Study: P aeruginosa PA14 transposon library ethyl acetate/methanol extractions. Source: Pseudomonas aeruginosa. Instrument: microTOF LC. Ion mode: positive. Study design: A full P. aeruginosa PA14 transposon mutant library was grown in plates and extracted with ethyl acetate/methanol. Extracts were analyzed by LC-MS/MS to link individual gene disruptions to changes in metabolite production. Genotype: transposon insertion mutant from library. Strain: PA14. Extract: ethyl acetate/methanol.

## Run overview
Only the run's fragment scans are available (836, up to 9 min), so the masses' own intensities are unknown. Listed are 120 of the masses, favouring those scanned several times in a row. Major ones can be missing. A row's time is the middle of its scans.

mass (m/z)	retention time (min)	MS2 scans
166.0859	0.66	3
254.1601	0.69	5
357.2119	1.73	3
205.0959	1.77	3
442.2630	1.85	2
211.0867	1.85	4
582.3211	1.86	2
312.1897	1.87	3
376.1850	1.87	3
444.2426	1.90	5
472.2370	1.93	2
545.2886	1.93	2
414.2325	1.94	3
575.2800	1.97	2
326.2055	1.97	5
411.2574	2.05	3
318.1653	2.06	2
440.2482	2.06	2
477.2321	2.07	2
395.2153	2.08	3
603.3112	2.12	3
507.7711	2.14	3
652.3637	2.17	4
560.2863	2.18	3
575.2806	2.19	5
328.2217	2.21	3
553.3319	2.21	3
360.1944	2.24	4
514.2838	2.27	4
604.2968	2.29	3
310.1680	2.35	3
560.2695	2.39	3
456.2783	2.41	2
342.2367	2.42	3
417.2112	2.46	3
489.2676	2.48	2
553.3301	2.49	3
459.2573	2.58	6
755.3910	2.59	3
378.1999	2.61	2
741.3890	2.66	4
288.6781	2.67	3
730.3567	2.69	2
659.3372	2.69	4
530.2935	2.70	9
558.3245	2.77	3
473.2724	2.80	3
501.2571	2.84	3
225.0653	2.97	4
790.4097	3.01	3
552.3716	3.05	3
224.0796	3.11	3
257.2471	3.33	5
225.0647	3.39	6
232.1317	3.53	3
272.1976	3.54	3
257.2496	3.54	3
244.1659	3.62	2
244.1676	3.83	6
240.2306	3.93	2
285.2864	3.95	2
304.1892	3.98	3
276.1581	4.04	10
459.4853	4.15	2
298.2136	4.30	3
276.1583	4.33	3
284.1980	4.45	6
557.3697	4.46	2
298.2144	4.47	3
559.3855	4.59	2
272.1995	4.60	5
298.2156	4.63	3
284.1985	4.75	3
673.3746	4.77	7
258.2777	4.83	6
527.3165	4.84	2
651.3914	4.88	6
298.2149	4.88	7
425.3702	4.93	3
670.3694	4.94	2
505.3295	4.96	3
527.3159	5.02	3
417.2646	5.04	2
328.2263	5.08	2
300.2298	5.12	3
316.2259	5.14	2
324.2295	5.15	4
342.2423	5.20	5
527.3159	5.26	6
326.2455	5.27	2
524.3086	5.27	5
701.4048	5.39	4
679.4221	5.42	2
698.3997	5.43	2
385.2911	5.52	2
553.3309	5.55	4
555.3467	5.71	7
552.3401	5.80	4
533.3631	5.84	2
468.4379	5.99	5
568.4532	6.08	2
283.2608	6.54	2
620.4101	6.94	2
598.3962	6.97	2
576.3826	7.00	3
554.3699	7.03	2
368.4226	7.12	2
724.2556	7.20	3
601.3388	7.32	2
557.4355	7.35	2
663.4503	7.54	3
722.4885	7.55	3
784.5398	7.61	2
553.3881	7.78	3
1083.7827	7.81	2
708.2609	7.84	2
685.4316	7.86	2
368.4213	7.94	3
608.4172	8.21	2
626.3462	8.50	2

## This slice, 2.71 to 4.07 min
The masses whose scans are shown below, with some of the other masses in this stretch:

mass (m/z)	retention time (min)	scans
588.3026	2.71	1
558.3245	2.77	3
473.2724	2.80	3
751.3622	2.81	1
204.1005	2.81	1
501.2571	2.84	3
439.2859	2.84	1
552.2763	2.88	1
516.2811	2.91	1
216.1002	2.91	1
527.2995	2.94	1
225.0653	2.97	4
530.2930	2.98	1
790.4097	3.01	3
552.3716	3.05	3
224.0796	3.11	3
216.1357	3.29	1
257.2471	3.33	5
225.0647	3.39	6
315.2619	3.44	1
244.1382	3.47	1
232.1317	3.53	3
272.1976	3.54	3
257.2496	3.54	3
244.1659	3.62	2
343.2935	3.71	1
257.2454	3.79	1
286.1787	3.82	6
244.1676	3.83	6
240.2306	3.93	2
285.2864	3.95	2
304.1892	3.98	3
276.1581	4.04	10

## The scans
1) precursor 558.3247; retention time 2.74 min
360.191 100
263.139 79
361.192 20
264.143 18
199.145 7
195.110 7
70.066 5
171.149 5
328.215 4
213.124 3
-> [M+H]+ of C29H43N5O6; probably CC(C)C(N)C(=O)NC(C(=O)N1CCCC1C(=O)N1CCCC1C(=O)NC(Cc1ccccc1)C(=O)O)C(C)C or a near isomer. (p = 0.76). Likely class: Polypeptides.
Peak assignments:
263.139 = C14H19N2O3+
199.145 = C10H19N2O2+
171.149 = C9H19N2O+
70.066 = C4H8N+

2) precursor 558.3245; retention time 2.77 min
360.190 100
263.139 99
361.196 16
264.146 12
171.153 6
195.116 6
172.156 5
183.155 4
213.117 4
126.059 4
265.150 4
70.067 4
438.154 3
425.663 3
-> [M+H]+ of C29H43N5O6; probably CC(C)C(N)C(=O)NC(C(=O)N1CCCC1C(=O)N1CCCC1C(=O)NC(Cc1ccccc1)C(=O)O)C(C)C or a near isomer. (p = 0.76). Likely class: Polypeptides.
Peak assignments:
263.139 = C14H19N2O3+
213.117 = C5H17N4O5+
195.116 = C15H15+
172.156 = C7H18N5+

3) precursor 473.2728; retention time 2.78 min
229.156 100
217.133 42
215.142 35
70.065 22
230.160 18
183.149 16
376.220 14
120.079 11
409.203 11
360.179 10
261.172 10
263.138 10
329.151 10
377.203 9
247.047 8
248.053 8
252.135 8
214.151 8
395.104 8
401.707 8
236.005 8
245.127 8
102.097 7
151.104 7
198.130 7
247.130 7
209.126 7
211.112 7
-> Likely formula C25H36N4O5 ([M+H]+, ion C25H37N4O5+). (p = 0.91). Likely class: Polypeptides. This scan alone may not settle the call.
Peak assignments:
377.203 = C20H29N2O5+ (C5H8N2 lost)
376.220 = C20H30N3O4+ (C5H7NO lost)
360.179 = C20H26NO5+ (C5H11N3 lost)
263.138 = C14H19N2O3+
252.135 = C12H18N3O3+
248.053 = C12H10NO5+
247.047 = C10H7N4O4+
217.133 = C13H17N2O+
215.142 = C15H19O+
211.112 = C15H15O+
209.126 = C6H17N4O4+
198.130 = C14H16N+
183.149 = C10H19N2O+
120.079 = C8H10N+
70.065 = C4H8N+
Structure candidates for C25H36N4O5 [M+H]+, most likely first:
CCC(C)C(NC(=O)C1CCCN1C(=O)C(Cc1ccccc1)NC(=O)C1CCCN1)C(=O)O (in silico) (0.17)
CC(C)CC(NC(=O)C1CCCN1C(=O)C(Cc1ccccc1)NC(=O)C1CCCN1)C(=O)O (in silico) (0.03)
none of these (0.80)

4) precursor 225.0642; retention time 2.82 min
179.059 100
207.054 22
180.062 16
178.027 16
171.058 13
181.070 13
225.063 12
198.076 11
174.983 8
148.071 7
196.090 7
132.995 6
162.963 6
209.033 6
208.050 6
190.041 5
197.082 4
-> Ion formula probably C13H9N2O2+. This scan alone may not settle the call. (p = 0.65).
Peak assignments:
207.054 = C13H7N2O+ (H2O lost)
179.059 = C12H7N2+ (CH2O2 lost)
Structure candidates for C13H8N2O2 [M+H]+, most likely first:
phenazine-1-carboxylic acid, O=C(O)c1cccc2nc3ccccc3nc12 (0.21)
none of these (0.79)

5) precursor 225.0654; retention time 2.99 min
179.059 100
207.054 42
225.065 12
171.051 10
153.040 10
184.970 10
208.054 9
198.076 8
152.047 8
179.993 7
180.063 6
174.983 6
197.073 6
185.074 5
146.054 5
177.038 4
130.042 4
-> [M+H]+ of C13H8N2O2, probably phenazine-1-carboxylic acid, O=C(O)c1cccc2nc3ccccc3nc12. This scan alone may not settle the call. (p = 0.77).
Peak assignments:
225.065 = C13H9N2O2+ (precursor)
207.054 = C13H7N2O+ (H2O lost)
197.073 = C12H9N2O+ (CO lost)
179.059 = C12H7N2+ (CH2O2 lost)
Structure candidates for C13H8N2O2 [M+H]+, most likely first:
phenazine-1-carboxylic acid, O=C(O)c1cccc2nc3ccccc3nc12 (0.77)
none of these (0.23)

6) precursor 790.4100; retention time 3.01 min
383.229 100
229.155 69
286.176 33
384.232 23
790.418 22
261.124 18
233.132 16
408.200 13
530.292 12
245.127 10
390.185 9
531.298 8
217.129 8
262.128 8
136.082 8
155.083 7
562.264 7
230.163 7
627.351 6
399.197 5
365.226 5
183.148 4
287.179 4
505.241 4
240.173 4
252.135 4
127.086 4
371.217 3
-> [M+H]+ of C41H55N7O9; probably CCC(C)C(NC(=O)C1CCCN1C(=O)CNC(=O)C1CCCN1C(=O)C(Cc1ccccc1)NC(=O)C1CCCN1C(=O)C(N)Cc1ccc(O)cc1)C(=O)O or a near isomer. (p = 0.71).
Peak assignments:
790.418 = C41H56N7O9+ (precursor)
261.124 = C14H17N2O3+
233.132 = C18H17+
229.155 = C11H21N2O3+
217.129 = C8H17N4O3+
183.148 = C10H19N2O+
155.083 = C7H11N2O2+

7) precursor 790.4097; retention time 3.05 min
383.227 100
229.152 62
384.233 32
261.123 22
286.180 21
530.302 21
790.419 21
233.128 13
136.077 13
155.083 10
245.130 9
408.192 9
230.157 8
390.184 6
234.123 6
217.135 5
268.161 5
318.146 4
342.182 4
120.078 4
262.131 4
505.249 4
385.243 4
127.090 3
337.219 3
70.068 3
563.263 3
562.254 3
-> [M+H]+ of C41H55N7O9; probably CCC(C)C(NC(=O)C1CCCN1C(=O)CNC(=O)C1CCCN1C(=O)C(Cc1ccccc1)NC(=O)C1CCCN1C(=O)C(N)Cc1ccc(O)cc1)C(=O)O or a near isomer. (p = 0.71).
Peak assignments:
790.419 = C41H56N7O9+ (precursor)
268.161 = C8H22N5O5+
261.123 = C14H17N2O3+
234.123 = C12H16N3O2+
233.128 = C13H17N2O2+
229.152 = C11H21N2O3+
217.135 = C13H17N2O+
155.083 = C7H11N2O2+
136.077 = C8H10NO+

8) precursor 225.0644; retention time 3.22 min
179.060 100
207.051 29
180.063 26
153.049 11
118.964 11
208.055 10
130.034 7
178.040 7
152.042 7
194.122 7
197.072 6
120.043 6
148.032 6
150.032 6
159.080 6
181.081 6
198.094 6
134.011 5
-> Likely formula C13H8N2O2 ([M+H]+, ion C13H9N2O2+). This scan alone may not settle the call. (p = 0.75).
Peak assignments:
197.072 = C12H9N2O+ (CO lost)
179.060 = C12H7N2+ (CH2O2 lost)
120.043 = C7H6NO+ (C6H3NO lost)
Structure candidates for C13H8N2O2 [M+H]+, most likely first:
phenazine-1-carboxylic acid, O=C(O)c1cccc2nc3ccccc3nc12 (0.34)
none of these (0.66)

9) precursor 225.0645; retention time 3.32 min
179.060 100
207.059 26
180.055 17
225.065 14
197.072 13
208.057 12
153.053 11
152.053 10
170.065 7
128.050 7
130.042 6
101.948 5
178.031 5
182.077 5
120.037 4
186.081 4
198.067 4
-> Ion formula probably C13H9N2O2+. This scan alone may not settle the call. (p = 0.56).
Peak assignments:
225.065 = C13H9N2O2+ (precursor)
197.072 = C12H9N2O+ (CO lost)
179.060 = C12H7N2+ (CH2O2 lost)
128.050 = C9H6N+ (C4H3NO2 lost)
Structure candidates for C13H8N2O2 [M+H]+, most likely first:
phenazine-1-carboxylic acid, O=C(O)c1cccc2nc3ccccc3nc12 (0.47)
none of these (0.53)

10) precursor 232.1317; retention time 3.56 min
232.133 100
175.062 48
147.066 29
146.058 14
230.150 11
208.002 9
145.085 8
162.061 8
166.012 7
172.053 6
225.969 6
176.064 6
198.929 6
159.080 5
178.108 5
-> The ion is C14H18NO2+. This scan alone may not settle the call.

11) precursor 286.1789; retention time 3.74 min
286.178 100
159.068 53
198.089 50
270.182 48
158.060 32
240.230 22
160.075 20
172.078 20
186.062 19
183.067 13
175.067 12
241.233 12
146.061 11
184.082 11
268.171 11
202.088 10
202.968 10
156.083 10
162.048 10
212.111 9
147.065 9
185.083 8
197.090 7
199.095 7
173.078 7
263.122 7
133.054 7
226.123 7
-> Likely formula C18H23NO2 ([M+H]+, ion C18H24NO2+).

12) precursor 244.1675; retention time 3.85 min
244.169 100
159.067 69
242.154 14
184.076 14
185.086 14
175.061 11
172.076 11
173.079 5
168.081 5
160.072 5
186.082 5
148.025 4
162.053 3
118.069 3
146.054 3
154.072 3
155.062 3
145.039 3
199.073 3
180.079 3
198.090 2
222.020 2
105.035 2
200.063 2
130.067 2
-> [M+H]+ of C16H21NO, probably HHQ, CCCCCCCc1cc(=O)c2ccccc2[nH]1. (p = 0.84). Likely class: Quinolines and derivatives.
Peak assignments:
244.169 = C16H22NO+ (precursor)
172.076 = C11H10NO+ (C5H12 lost)
Structure candidates for C16H21NO [M+H]+, most likely first:
HHQ, CCCCCCCc1cc(=O)c2ccccc2[nH]1 (0.84)
none of these (0.16)

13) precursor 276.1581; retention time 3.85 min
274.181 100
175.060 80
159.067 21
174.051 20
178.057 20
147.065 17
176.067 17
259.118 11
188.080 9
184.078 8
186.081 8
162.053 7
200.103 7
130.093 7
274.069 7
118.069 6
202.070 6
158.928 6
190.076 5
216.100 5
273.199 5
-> Ion formula probably C16H22NO3+. Some main peaks are unassigned, so the spectrum may be mixed.

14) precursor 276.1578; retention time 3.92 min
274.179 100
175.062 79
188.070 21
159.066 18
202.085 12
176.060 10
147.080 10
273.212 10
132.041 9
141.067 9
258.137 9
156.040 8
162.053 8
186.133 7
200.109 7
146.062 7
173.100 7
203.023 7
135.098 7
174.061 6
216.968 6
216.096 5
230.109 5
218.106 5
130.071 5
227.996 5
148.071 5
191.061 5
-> Ion formula probably C16H22NO3+. (p = 0.72). Likely class: Quinolines and derivatives.
Peak assignments:
202.085 = C12H12NO2+ (C4H10O lost)
200.109 = C13H14NO+ (C3H8O2 lost)
188.070 = C11H10NO2+ (C5H12O lost)
147.080 = C10H11O+ (C6H11NO2 lost)
146.062 = C9H8NO+ (C7H14O2 lost)

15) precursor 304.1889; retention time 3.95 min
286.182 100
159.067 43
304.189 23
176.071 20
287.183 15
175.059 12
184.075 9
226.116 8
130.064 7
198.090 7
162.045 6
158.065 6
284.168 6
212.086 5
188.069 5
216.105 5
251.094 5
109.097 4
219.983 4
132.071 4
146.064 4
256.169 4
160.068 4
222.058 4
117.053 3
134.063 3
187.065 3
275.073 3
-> Ion formula probably C18H26NO3+. This scan alone may not settle the call. (p = 0.72).
Peak assignments:
304.189 = C18H26NO3+ (precursor)
286.182 = C18H24NO2+ (H2O lost)
188.069 = C11H10NO2+ (C7H16O lost)
176.071 = C10H10NO2+ (C8H16O lost)
130.064 = C9H8N+ (C9H18O3 lost)

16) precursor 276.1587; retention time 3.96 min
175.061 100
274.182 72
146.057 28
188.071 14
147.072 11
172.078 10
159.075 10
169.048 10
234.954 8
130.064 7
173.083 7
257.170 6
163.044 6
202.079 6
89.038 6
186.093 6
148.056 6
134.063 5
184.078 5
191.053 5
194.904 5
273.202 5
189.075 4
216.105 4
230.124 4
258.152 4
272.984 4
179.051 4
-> Likely formula C16H21NO3 ([M+H]+, ion C16H22NO3+).

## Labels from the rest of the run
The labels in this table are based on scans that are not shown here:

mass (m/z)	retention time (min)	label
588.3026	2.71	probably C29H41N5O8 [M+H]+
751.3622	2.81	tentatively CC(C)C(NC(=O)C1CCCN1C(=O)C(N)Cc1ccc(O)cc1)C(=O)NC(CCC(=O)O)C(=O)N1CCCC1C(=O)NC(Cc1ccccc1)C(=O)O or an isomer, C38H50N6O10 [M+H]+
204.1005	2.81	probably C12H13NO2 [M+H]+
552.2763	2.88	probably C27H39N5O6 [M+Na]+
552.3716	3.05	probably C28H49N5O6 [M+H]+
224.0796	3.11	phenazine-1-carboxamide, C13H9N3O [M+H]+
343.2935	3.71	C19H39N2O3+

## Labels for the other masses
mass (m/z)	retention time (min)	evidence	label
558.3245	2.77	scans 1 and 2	likely CC(C)C(N)C(=O)NC(C(=O)N1CCCC1C(=O)N1CCCC1C(=O)NC(Cc1ccccc1)C(=O)O)C(C)C or an isomer, C29H43N5O6 [M+H]+
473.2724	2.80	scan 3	probably C25H36N4O5 [M+H]+
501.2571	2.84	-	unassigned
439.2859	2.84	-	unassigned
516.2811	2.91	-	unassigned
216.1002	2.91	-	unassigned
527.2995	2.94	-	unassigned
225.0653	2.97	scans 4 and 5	likely phenazine-1-carboxylic acid, C13H8N2O2 [M+H]+
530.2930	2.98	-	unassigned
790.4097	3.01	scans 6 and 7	likely CCC(C)C(NC(=O)C1CCCN1C(=O)CNC(=O)C1CCCN1C(=O)C(Cc1ccccc1)NC(=O)C1CCCN1C(=O)C(N)Cc1ccc(O)cc1)C(=O)O or an isomer, C41H55N7O9 [M+H]+
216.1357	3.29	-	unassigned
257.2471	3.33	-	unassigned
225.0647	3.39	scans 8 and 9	probably C13H8N2O2 [M+H]+
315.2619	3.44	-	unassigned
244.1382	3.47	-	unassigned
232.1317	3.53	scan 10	probably C14H18NO2+
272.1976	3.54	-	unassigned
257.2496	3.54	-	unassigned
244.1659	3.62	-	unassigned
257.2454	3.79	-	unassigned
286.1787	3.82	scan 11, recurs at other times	probably C18H23NO2 [M+H]+ (perhaps background, or a peak's tail)
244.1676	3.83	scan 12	likely HHQ, C16H21NO [M+H]+
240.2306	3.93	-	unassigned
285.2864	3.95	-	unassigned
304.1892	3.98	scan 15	tentatively C18H26NO3+
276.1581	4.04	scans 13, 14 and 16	probably C16H21NO3 [M+H]+